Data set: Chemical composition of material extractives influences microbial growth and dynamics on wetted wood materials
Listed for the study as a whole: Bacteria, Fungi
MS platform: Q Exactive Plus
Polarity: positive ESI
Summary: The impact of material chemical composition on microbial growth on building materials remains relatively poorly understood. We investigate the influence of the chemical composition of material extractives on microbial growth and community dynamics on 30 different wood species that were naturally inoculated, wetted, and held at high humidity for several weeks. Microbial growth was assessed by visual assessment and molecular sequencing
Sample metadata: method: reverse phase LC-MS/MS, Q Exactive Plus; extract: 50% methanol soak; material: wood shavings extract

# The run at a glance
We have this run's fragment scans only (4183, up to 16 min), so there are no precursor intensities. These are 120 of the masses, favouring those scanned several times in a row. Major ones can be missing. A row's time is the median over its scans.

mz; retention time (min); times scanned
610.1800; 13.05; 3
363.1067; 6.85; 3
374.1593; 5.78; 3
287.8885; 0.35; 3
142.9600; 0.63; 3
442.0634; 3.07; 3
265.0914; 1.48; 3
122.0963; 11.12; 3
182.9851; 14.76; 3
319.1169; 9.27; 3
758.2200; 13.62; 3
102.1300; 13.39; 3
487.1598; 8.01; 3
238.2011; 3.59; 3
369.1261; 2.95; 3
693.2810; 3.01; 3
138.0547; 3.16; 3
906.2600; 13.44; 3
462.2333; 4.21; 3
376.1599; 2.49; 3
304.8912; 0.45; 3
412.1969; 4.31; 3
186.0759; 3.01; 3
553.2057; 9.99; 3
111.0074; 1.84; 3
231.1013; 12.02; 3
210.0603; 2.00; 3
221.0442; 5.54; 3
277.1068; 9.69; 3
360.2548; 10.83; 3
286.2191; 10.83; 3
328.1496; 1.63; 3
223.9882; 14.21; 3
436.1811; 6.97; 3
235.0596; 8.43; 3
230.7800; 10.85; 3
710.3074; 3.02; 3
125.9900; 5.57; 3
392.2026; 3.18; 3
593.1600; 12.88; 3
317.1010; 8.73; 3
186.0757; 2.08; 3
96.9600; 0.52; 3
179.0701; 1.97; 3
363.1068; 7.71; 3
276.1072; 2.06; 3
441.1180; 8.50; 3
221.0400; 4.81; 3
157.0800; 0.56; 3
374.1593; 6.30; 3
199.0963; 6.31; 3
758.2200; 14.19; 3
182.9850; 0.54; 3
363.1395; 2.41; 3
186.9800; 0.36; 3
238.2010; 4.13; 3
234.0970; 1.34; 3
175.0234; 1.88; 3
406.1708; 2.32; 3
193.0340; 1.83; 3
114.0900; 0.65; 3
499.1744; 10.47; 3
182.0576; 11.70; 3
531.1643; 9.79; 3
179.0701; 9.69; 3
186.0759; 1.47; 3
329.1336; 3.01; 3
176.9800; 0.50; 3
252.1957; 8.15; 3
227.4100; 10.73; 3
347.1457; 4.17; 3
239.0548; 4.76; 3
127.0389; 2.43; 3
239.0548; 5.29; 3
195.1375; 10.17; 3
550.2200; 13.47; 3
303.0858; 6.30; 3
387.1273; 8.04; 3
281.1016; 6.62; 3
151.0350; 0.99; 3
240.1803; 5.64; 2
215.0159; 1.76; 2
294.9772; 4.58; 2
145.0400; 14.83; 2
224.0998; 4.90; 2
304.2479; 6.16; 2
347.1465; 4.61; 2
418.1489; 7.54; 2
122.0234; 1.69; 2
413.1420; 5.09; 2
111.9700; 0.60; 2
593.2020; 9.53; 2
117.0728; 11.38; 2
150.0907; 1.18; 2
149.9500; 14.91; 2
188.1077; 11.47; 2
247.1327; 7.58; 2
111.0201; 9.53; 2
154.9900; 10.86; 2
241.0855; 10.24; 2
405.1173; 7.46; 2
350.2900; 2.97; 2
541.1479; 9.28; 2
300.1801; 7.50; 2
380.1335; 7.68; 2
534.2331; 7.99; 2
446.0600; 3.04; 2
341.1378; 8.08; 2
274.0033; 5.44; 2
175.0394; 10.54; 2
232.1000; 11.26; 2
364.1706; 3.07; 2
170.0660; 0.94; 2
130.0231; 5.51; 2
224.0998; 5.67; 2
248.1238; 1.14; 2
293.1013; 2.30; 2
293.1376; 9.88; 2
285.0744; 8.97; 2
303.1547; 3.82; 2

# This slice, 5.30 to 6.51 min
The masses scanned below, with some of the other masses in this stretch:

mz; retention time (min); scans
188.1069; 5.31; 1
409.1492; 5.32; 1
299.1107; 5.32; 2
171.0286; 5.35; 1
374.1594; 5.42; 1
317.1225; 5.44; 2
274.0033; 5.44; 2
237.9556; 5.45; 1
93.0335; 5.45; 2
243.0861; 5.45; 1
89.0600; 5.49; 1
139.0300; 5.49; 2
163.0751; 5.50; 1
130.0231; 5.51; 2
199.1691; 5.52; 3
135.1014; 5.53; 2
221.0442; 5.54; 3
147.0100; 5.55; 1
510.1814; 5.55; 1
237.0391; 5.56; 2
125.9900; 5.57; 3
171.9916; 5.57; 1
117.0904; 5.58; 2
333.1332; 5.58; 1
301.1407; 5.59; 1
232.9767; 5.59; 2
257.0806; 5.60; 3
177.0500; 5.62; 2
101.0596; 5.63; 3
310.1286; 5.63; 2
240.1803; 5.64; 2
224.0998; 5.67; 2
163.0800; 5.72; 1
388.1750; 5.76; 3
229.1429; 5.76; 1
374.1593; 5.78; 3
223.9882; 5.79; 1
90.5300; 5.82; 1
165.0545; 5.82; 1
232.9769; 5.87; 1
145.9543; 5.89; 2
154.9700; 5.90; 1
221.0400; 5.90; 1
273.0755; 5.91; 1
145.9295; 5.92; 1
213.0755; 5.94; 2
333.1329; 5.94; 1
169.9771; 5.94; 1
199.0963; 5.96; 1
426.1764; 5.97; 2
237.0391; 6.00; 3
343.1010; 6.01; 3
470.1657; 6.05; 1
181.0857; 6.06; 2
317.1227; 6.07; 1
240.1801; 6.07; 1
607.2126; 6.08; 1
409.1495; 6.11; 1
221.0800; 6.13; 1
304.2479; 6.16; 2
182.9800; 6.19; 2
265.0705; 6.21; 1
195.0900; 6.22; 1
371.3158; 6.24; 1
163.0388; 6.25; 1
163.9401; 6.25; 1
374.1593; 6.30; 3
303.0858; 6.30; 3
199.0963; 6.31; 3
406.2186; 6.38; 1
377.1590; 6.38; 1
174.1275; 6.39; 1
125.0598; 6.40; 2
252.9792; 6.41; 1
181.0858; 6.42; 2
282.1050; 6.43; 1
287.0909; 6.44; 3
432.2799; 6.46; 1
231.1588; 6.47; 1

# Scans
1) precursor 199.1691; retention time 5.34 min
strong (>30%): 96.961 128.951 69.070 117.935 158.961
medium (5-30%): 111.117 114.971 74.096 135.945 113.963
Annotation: Likely formula C12H22O2 ([M+H]+, ion C12H23O2+). Much of the strong signal is not assigned to this ion.

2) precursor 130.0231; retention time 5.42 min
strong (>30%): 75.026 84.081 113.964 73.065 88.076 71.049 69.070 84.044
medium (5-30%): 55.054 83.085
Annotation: No formula scored well. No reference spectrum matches.

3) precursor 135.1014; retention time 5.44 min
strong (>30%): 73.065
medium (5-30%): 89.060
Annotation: [M+H]+ of C6H14O3, probably 2-(2-Ethoxyethoxy)ethanol, CCOCCOCCO. Estimated probability 0.80. Likely class: Organooxygen compounds.
Chance of each structure for C6H14O3 [M+H]+: 2-(2-Ethoxyethoxy)ethanol, CCOCCOCCO, p=0.80; something else, p=0.20
Fragment ions: 73.065: C4H9O+ (piece *CCOCC); 89.060: C4H9O2+ loss of C2H6O

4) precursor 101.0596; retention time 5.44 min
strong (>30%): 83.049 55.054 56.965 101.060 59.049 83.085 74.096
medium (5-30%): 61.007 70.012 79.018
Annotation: Likely formula C5H8O2 ([M+H]+, ion C5H9O2+). This scan alone may not settle the call. Estimated probability 0.90.
Chance of each structure for C5H8O2 [M+H]+: Acetylacetone, CC(=O)CC(C)=O, p=0.16; 3,3-Dimethylacrylic acid, CC(C)=CC(=O)O, p=0.06; Glutaraldehyde, O=CCCCC=O, p=0.05; Gamma-Valerolactone, CC1CCC(=O)O1, p=0.04; 4-Oxopentanal, CC(=O)CCC=O, p=0.04; something else, p=0.65
Fragment ions: 55.054: C4H7+ loss of CH2O2; 59.049: C3H7O+ loss of C2H2O; 83.049: C5H7O+ loss of H2O; 101.060: precursor

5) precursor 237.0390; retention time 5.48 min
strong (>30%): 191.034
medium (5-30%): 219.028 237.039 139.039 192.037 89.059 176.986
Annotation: Likely formula C11H8O6 ([M+H]+, ion C11H9O6+). Estimated probability 0.97.
Chance of each structure for C11H8O6 [M+H]+: O=C(O)Cc1coc2cc(O)cc(O)c2c1=O (in silico), p=0.06; O=C(O)Cc1c(O)c(O)cc2ccc(=O)oc12 (in silico), p=0.06; something else, p=0.88
Fragment ions: 139.039: C7H7O3+ loss of C4H2O3; 191.034: C10H7O4+ loss of CH2O2; 219.028: C11H7O5+ loss of H2O; 237.039: precursor

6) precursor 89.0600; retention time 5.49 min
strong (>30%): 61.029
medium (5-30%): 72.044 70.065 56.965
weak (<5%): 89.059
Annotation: Mass differences fit C2H4 to 61.029. By mass alone: 61.029 C2H5O2+. No formula scored well. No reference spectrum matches.

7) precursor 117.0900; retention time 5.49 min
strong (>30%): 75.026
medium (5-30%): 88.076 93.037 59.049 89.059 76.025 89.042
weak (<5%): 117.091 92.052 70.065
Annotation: Best ion formula, uncertain: C6H13O2+. This scan alone may not settle the call. Much of the strong signal is not assigned to this ion.

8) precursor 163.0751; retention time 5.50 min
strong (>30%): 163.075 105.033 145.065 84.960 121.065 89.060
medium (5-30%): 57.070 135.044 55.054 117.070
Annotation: Likely formula C10H10O2 ([M+H]+, ion C10H11O2+). Estimated probability 0.79.
Chance of each structure for C10H10O2 [M+H]+: Benzoylacetone, CC(=O)CC(=O)c1ccccc1, p=0.17; something else, p=0.83
Fragment ions: 55.054: C4H7+ loss of C6H4O2; 105.033: C7H5O+ loss of C3H6O; 117.070: C9H9+ loss of CH2O2; 121.065: C8H9O+ loss of C2H2O; 135.044: C8H7O2+ loss of C2H4; 145.065: C10H9O+ loss of H2O; 163.075: precursor

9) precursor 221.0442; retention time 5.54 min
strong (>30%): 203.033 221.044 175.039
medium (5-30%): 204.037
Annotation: The ion is C11H9O5+. Estimated probability 1.00.
Fragment ions: 175.039: C10H7O3+ loss of CH2O2; 203.033: C11H7O4+ loss of H2O; 221.044: precursor

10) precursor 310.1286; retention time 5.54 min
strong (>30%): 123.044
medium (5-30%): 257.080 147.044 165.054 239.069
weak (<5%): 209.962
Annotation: Likely formula C15H16O6 ([M+NH4]+, ion C15H20NO6+). Estimated probability 0.97.
Fragment ions: 123.044: C7H7O2+ loss of C8H13NO4; 147.044: C9H7O2+ loss of C6H13NO4; 165.054: C9H9O3+ loss of C6H11NO3; 239.069: C15H11O3+; 257.080: C15H13O4+ loss of 2 H2O + NH3

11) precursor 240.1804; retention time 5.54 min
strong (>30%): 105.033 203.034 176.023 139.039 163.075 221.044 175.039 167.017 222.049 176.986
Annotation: Best ion formula, uncertain: C10H26NO5+. Much of the strong signal is not assigned to this ion.

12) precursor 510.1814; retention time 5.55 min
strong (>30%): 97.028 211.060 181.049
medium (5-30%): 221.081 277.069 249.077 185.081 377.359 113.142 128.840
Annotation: Tentatively COc1cc(C(=O)OCC2(O)COC(OCC3OC(O)C(O)C(O)C3O)C2O)cc(OC)c1O or a related isomer (C20H28O14, [M+NH4]+). Estimated probability 0.51. Likely class: Tannins.
Chance of each structure for C20H28O14 [M+NH4]+: COc1cc(C(=O)OCC2(O)COC(OCC3OC(O)C(O)C(O)C3O)C2O)cc(OC)c1O, p=0.41; something else, p=0.59
Fragment ions: 97.028: C5H5O2+; 181.049: C9H9O4+; 185.081: C9H13O4+; 211.060: C10H11O5+; 221.081: C12H13O4+; 249.077: C13H13O5+; 277.069: C14H13O6+

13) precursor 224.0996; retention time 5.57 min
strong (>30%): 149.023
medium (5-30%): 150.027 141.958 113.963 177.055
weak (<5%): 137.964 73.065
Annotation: Tentatively Diethyl phthalate, CCOC(=O)c1ccccc1C(=O)OCC (C12H14O4, [M+H]+). The selected precursor is its M+1 isotope peak. Estimated probability 0.66.

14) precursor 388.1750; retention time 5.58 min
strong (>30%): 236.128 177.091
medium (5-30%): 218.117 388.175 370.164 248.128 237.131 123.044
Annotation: Likely formula C21H25NO6 ([M+H]+, ion C21H26NO6+). Estimated probability 0.89.
Fragment ions: 123.044: C7H7O2+; 177.091: C11H13O2+; 218.117: C13H16NO2+ loss of C8H10O4; 236.128: C13H18NO3+ loss of C8H8O3; 248.128: C14H18NO3+ loss of C7H8O3; 370.164: C21H24NO5+ loss of H2O; 388.175: precursor

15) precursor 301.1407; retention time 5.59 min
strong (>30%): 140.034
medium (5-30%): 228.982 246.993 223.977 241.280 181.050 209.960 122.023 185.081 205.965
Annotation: The ion is C16H22NaO4+. Another ion of the same compound would help confirm this. Much of the strong signal is not assigned to this ion.

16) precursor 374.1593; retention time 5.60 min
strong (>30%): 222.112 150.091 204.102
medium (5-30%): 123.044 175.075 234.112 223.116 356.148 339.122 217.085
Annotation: Likely formula C20H23NO6 ([M+H]+, ion C20H24NO6+). Estimated probability 0.98. Likely class: Flavonoids.
Chance of each structure for C20H23NO6 [M+H]+: Oc1ccc(C2Oc3cc(O)c(C4CCCCN4)c(O)c3CC2O)cc1O (in silico), p=0.08; Oc1ccc(C2Oc3c(c(O)cc(O)c3C3CCCCN3)CC2O)cc1O (in silico), p=0.04; something else, p=0.88
Fragment ions: 123.044: C7H7O2+; 150.091: C9H12NO+; 175.075: C11H11O2+ loss of C9H13NO4; 204.102: C12H14NO2+ loss of C8H10O4; 217.085: C13H13O3+ loss of C7H11NO3; 222.112: C12H16NO3+ loss of C8H8O3; 234.112: C13H16NO3+ loss of C7H8O3; 339.122: C20H19O5+ loss of H2O + NH3; 356.148: C20H22NO5+ loss of H2O

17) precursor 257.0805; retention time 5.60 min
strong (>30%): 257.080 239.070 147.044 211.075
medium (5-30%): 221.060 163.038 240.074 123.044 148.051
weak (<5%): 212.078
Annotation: The ion is C15H13O4+. Estimated probability 1.00.
Fragment ions: 123.044: C7H7O2+ loss of C8H6O2; 147.044: C9H7O2+ loss of C6H6O2; 163.038: C9H7O3+ loss of C6H6O; 211.075: C14H11O2+ loss of CH2O2; 221.060: C15H9O2+ loss of 2 H2O; 239.070: C15H11O3+ loss of H2O; 257.080: precursor

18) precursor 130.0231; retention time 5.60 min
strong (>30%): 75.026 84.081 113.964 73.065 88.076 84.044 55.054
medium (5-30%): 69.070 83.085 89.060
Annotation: No formula scored well. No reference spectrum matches.

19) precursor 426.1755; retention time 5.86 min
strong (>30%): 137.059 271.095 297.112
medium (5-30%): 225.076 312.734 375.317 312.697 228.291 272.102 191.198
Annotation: Best ion formula, uncertain: C20H28NO9+. Estimated probability 0.68.
Fragment ions: 137.059: C8H9O2+; 225.076: C11H13O5+; 297.112: C18H17O4+

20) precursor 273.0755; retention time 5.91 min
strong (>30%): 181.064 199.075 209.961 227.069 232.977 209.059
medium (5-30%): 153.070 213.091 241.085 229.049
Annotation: Likely formula C15H12O5 ([M+H]+, ion C15H13O5+). Estimated probability 0.95.
Fragment ions: 153.070: C12H9+ loss of C3H4O5; 181.064: C13H9O+ loss of C2H4O4; 199.075: C13H11O2+ loss of C2H2O3; 209.059: C14H9O2+ loss of CH2O2 + H2O; 227.069: C14H11O3+ loss of CH2O2; 229.049: C13H9O4+ loss of C2H4O

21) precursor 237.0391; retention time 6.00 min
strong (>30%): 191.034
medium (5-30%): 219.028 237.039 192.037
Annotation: Likely formula C11H8O6 ([M+H]+, ion C11H9O6+). Estimated probability 0.98.
Chance of each structure for C11H8O6 [M+H]+: O=C(O)Cc1coc2cc(O)cc(O)c2c1=O (in silico), p=0.06; O=C(O)Cc1c(O)c(O)cc2ccc(=O)oc12 (in silico), p=0.06; something else, p=0.88
Fragment ions: 191.034: C10H7O4+ loss of CH2O2; 219.028: C11H7O5+ loss of H2O; 237.039: precursor

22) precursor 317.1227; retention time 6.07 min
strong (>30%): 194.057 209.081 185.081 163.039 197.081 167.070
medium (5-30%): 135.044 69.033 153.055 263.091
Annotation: Likely formula C14H20O8 ([M+H]+, ion C14H21O8+). Estimated probability 0.91.
Fragment ions: 69.033: C4H5O+; 135.044: C8H7O2+ loss of C6H14O6; 153.055: C8H9O3+ loss of C6H12O5; 163.039: C9H7O3+; 167.070: C9H11O3+ loss of C5H10O5; 185.081: C9H13O4+ loss of C5H8O4; 197.081: C10H13O4+ loss of C4H8O4; 209.081: C11H13O4+ loss of C3H8O4; 263.091: C14H15O5+ loss of 3 H2O

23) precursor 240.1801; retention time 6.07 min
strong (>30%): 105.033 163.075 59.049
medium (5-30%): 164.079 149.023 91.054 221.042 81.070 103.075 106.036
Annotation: The ion is C10H26NO5+.

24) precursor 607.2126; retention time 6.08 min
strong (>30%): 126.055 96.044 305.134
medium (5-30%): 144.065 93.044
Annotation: By mass alone: 144.065 C6H10NO3+. Tentative formulas, best first: C28H35N2O13+ 0.08. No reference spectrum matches.

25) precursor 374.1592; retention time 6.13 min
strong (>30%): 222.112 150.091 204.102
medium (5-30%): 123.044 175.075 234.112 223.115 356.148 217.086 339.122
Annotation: Likely formula C20H23NO6 ([M+H]+, ion C20H24NO6+). Estimated probability 0.98.
Chance of each structure for C20H23NO6 [M+H]+: Oc1ccc(C2Oc3cc(O)c(C4CCCCN4)c(O)c3CC2O)cc1O (in silico), p=0.08; Oc1ccc(C2Oc3c(c(O)cc(O)c3C3CCCCN3)CC2O)cc1O (in silico), p=0.04; something else, p=0.88
Fragment ions: 123.044: C7H7O2+; 150.091: C9H12NO+; 175.075: C11H11O2+ loss of C9H13NO4; 204.102: C12H14NO2+ loss of C8H10O4; 217.086: C13H13O3+ loss of C7H11NO3; 222.112: C12H16NO3+ loss of C8H8O3; 234.112: C13H16NO3+ loss of C7H8O3; 339.122: C20H19O5+ loss of H2O + NH3; 356.148: C20H22NO5+ loss of H2O

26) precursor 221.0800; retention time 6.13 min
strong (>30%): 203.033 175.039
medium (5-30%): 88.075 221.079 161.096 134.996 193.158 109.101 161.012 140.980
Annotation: Mass differences fit C2H6O to 175.039. By mass alone: 109.101 C8H13+, 88.075 C4H10NO+. No formula scored well. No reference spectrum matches.

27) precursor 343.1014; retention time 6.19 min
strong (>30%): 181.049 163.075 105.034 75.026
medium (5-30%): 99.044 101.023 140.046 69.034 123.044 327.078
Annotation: Best ion formula, uncertain: C15H19O9+. Estimated probability 0.72.
Chance of each structure for C15H20O10 [M+H-H2O]+: COc1cc(C(=O)OCC2OC(O)C(O)C(O)C2O)cc(OC)c1O, p=0.39; something else, p=0.61
Fragment ions: 69.034: C4H5O+; 99.044: C5H7O2+; 101.023: C4H5O3+; 105.034: C7H5O+; 123.044: C7H7O2+; 163.075: C10H11O2+ loss of C5H8O7; 181.049: C9H9O4+ loss of C6H10O5

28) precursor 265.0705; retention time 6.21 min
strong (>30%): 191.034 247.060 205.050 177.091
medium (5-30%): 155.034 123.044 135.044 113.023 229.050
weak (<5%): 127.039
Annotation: Likely formula C13H12O6 ([M+H]+, ion C13H13O6+). Estimated probability 0.95.
Fragment ions: 113.023: C5H5O3+ loss of C8H8O3; 123.044: C7H7O2+ loss of C6H6O4; 127.039: C6H7O3+ loss of C7H6O3; 135.044: C8H7O2+ loss of C5H6O4; 155.034: C7H7O4+ loss of C6H6O2; 177.091: C11H13O2+ loss of C2O4; 191.034: C10H7O4+ loss of C3H6O2; 205.050: C11H9O4+ loss of C2H4O2; 229.050: C13H9O4+ loss of 2 H2O; 247.060: C13H11O5+ loss of H2O

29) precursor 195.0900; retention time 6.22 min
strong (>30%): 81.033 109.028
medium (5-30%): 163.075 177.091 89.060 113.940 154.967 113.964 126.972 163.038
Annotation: By mass alone: 89.060 C4H9O2+. No formula scored well. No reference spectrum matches.

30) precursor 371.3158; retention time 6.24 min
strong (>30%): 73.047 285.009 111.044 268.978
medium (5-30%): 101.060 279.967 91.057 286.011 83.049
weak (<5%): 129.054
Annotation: Reads as siloxane background ion. Estimated probability 0.95.

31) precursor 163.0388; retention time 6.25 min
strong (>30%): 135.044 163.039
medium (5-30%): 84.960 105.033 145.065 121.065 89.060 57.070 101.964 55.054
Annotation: The ion is C9H7O3+. Estimated probability 1.00.
Fragment ions: 105.033: C7H5O+ loss of C2H2O2; 135.044: C8H7O2+ loss of CO; 163.039: precursor

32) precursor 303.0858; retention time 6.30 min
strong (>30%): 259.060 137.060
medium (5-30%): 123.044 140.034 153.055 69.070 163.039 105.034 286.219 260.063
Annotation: Likely formula C16H14O6 ([M+H]+, ion C16H15O6+). Estimated probability 0.94.
Fragment ions: 69.070: C5H9+; 105.034: C7H5O+ loss of C9H10O5; 123.044: C7H7O2+ loss of C9H8O4; 137.060: C8H9O2+ loss of C8H6O4; 153.055: C8H9O3+ loss of C8H6O3; 163.039: C9H7O3+ loss of C7H8O3; 259.060: C14H11O5+ loss of C2H4O

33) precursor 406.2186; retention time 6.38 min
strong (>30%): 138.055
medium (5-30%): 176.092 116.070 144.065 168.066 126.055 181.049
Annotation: By mass alone: 144.065 C6H10NO3+, 116.070 C5H10NO2+. No formula scored well. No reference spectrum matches.

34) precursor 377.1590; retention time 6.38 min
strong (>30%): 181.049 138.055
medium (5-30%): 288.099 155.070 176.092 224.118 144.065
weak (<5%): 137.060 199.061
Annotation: Best ion formula, uncertain: C20H25O7+. Estimated probability 0.63.
Chance of each structure for C20H24O7 [M+H]+: COc1ccc(C(C(=O)c2c(O)cc(OC)cc2OC)C(OC)OC)cc1, p=0.12; something else, p=0.88
Fragment ions: 137.060: C8H9O2+; 155.070: C8H11O3+; 181.049: C9H9O4+ loss of C11H16O3; 199.061: C9H11O5+ loss of C11H14O2

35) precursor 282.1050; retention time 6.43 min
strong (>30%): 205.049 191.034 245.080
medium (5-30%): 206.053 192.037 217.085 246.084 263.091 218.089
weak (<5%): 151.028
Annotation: Likely formula C14H16O6 ([M+H]+, ion C14H17O6+). The selected precursor is its M+1 isotope peak. Estimated probability 0.90.

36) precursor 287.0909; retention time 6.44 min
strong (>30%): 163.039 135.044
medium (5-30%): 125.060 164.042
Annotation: Likely formula C16H14O5 ([M+H]+, ion C16H15O5+). Estimated probability 0.91.
Fragment ions: 125.060: C7H9O2+ loss of C9H6O3; 135.044: C8H7O2+ loss of C8H8O3; 163.039: C9H7O3+ loss of C7H8O2

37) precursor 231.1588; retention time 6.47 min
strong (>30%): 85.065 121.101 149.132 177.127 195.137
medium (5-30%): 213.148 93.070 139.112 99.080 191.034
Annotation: Likely formula C12H22O4 ([M+H]+, ion C12H23O4+). Estimated probability 0.84.
Fragment ions: 85.065: C5H9O+ loss of C7H14O3; 93.070: C7H9+; 99.080: C6H11O+ loss of C6H12O3; 121.101: C9H13+; 139.112: C9H15O+ loss of C3H8O3; 149.132: C11H17+; 177.127: C12H17O+ loss of 3 H2O; 195.137: C12H19O2+ loss of 2 H2O; 213.148: C12H21O3+ loss of H2O

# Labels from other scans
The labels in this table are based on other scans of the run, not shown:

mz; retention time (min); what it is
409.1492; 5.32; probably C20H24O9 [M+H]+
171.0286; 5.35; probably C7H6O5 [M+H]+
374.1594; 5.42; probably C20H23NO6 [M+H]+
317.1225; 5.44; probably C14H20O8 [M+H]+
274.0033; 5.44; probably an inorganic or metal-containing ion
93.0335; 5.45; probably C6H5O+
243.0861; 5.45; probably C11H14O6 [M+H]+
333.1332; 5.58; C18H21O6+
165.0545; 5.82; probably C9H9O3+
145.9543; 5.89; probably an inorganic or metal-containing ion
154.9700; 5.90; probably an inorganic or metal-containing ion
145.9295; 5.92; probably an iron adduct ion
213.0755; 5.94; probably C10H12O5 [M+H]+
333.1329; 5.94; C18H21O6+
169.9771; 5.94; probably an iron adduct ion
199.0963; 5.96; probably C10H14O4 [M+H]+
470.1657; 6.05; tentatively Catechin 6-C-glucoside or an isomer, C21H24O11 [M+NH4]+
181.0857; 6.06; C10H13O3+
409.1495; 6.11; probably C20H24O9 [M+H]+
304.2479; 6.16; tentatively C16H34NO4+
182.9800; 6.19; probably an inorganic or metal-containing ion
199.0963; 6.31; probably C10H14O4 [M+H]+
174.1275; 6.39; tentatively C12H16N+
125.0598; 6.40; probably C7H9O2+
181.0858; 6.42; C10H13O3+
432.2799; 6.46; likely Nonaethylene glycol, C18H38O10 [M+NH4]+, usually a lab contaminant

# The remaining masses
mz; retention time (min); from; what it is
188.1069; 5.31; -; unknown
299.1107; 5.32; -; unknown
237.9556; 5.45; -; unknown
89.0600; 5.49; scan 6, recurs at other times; unknown (perhaps background, or a peak's tail)
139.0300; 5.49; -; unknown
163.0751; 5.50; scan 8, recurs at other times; probably C10H10O2 [M+H]+ (perhaps background, or a peak's tail)
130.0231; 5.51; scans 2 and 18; unknown
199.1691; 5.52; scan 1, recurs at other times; probably C12H22O2 [M+H]+ (the spectrum may be mixed) (perhaps background, or a peak's tail)
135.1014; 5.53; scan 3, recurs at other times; likely 2-(2-Ethoxyethoxy)ethanol, C6H14O3 [M+H]+, usually a lab contaminant (perhaps background, or a peak's tail)
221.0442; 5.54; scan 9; C11H9O5+
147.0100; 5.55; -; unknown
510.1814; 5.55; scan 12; tentatively COc1cc(C(=O)OCC2(O)COC(OCC3OC(O)C(O)C(O)C3O)C2O)cc(OC)c1O or an isomer, C20H28O14 [M+NH4]+
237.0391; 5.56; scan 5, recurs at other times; probably C11H8O6 [M+H]+ (perhaps background, or a peak's tail)
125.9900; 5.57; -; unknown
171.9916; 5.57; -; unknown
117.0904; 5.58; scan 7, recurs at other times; tentatively C6H13O2+ (the spectrum may be mixed) (perhaps background, or a peak's tail)
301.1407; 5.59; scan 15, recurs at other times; probably C16H22NaO4+ (the spectrum may be mixed) (perhaps background, or a peak's tail)
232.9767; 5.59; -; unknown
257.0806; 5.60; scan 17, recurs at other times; C15H13O4+ (perhaps background, or a peak's tail)
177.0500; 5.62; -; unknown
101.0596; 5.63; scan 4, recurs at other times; probably C5H8O2 [M+H]+ (perhaps background, or a peak's tail)
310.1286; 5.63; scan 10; probably C15H16O6 [M+NH4]+
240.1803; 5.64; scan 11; tentatively C10H26NO5+ (the spectrum may be mixed)
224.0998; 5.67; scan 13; perhaps an isotope peak of C12H15O4+
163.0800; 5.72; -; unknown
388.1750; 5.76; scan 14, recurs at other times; probably C21H25NO6 [M+H]+ (perhaps background, or a peak's tail)
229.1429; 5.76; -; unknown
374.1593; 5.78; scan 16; probably C20H23NO6 [M+H]+
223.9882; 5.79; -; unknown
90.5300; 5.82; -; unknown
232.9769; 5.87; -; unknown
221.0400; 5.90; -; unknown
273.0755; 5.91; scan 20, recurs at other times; probably C15H12O5 [M+H]+ (perhaps background, or a peak's tail)
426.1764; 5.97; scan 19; tentatively C20H28NO9+
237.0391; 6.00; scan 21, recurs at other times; probably C11H8O6 [M+H]+ (perhaps background, or a peak's tail)
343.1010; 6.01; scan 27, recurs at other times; tentatively C15H19O9+ (perhaps background, or a peak's tail)
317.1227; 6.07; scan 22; probably C14H20O8 [M+H]+
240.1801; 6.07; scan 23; probably C10H26NO5+
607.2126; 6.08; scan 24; unknown
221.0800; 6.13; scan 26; unknown
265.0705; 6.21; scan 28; probably C13H12O6 [M+H]+
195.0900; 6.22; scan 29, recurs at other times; unknown (perhaps background, or a peak's tail)
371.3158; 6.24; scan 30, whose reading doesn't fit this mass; unknown
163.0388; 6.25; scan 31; C9H7O3+
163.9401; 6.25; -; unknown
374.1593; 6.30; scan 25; probably C20H23NO6 [M+H]+
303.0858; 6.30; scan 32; probably C16H14O6 [M+H]+
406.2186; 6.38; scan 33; unknown
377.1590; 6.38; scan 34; tentatively C20H25O7+
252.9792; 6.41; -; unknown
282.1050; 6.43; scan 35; perhaps an isotope peak of C14H17O6+
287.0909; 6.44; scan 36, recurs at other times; probably C16H14O5 [M+H]+ (perhaps background, or a peak's tail)
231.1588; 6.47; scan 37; probably C12H22O4 [M+H]+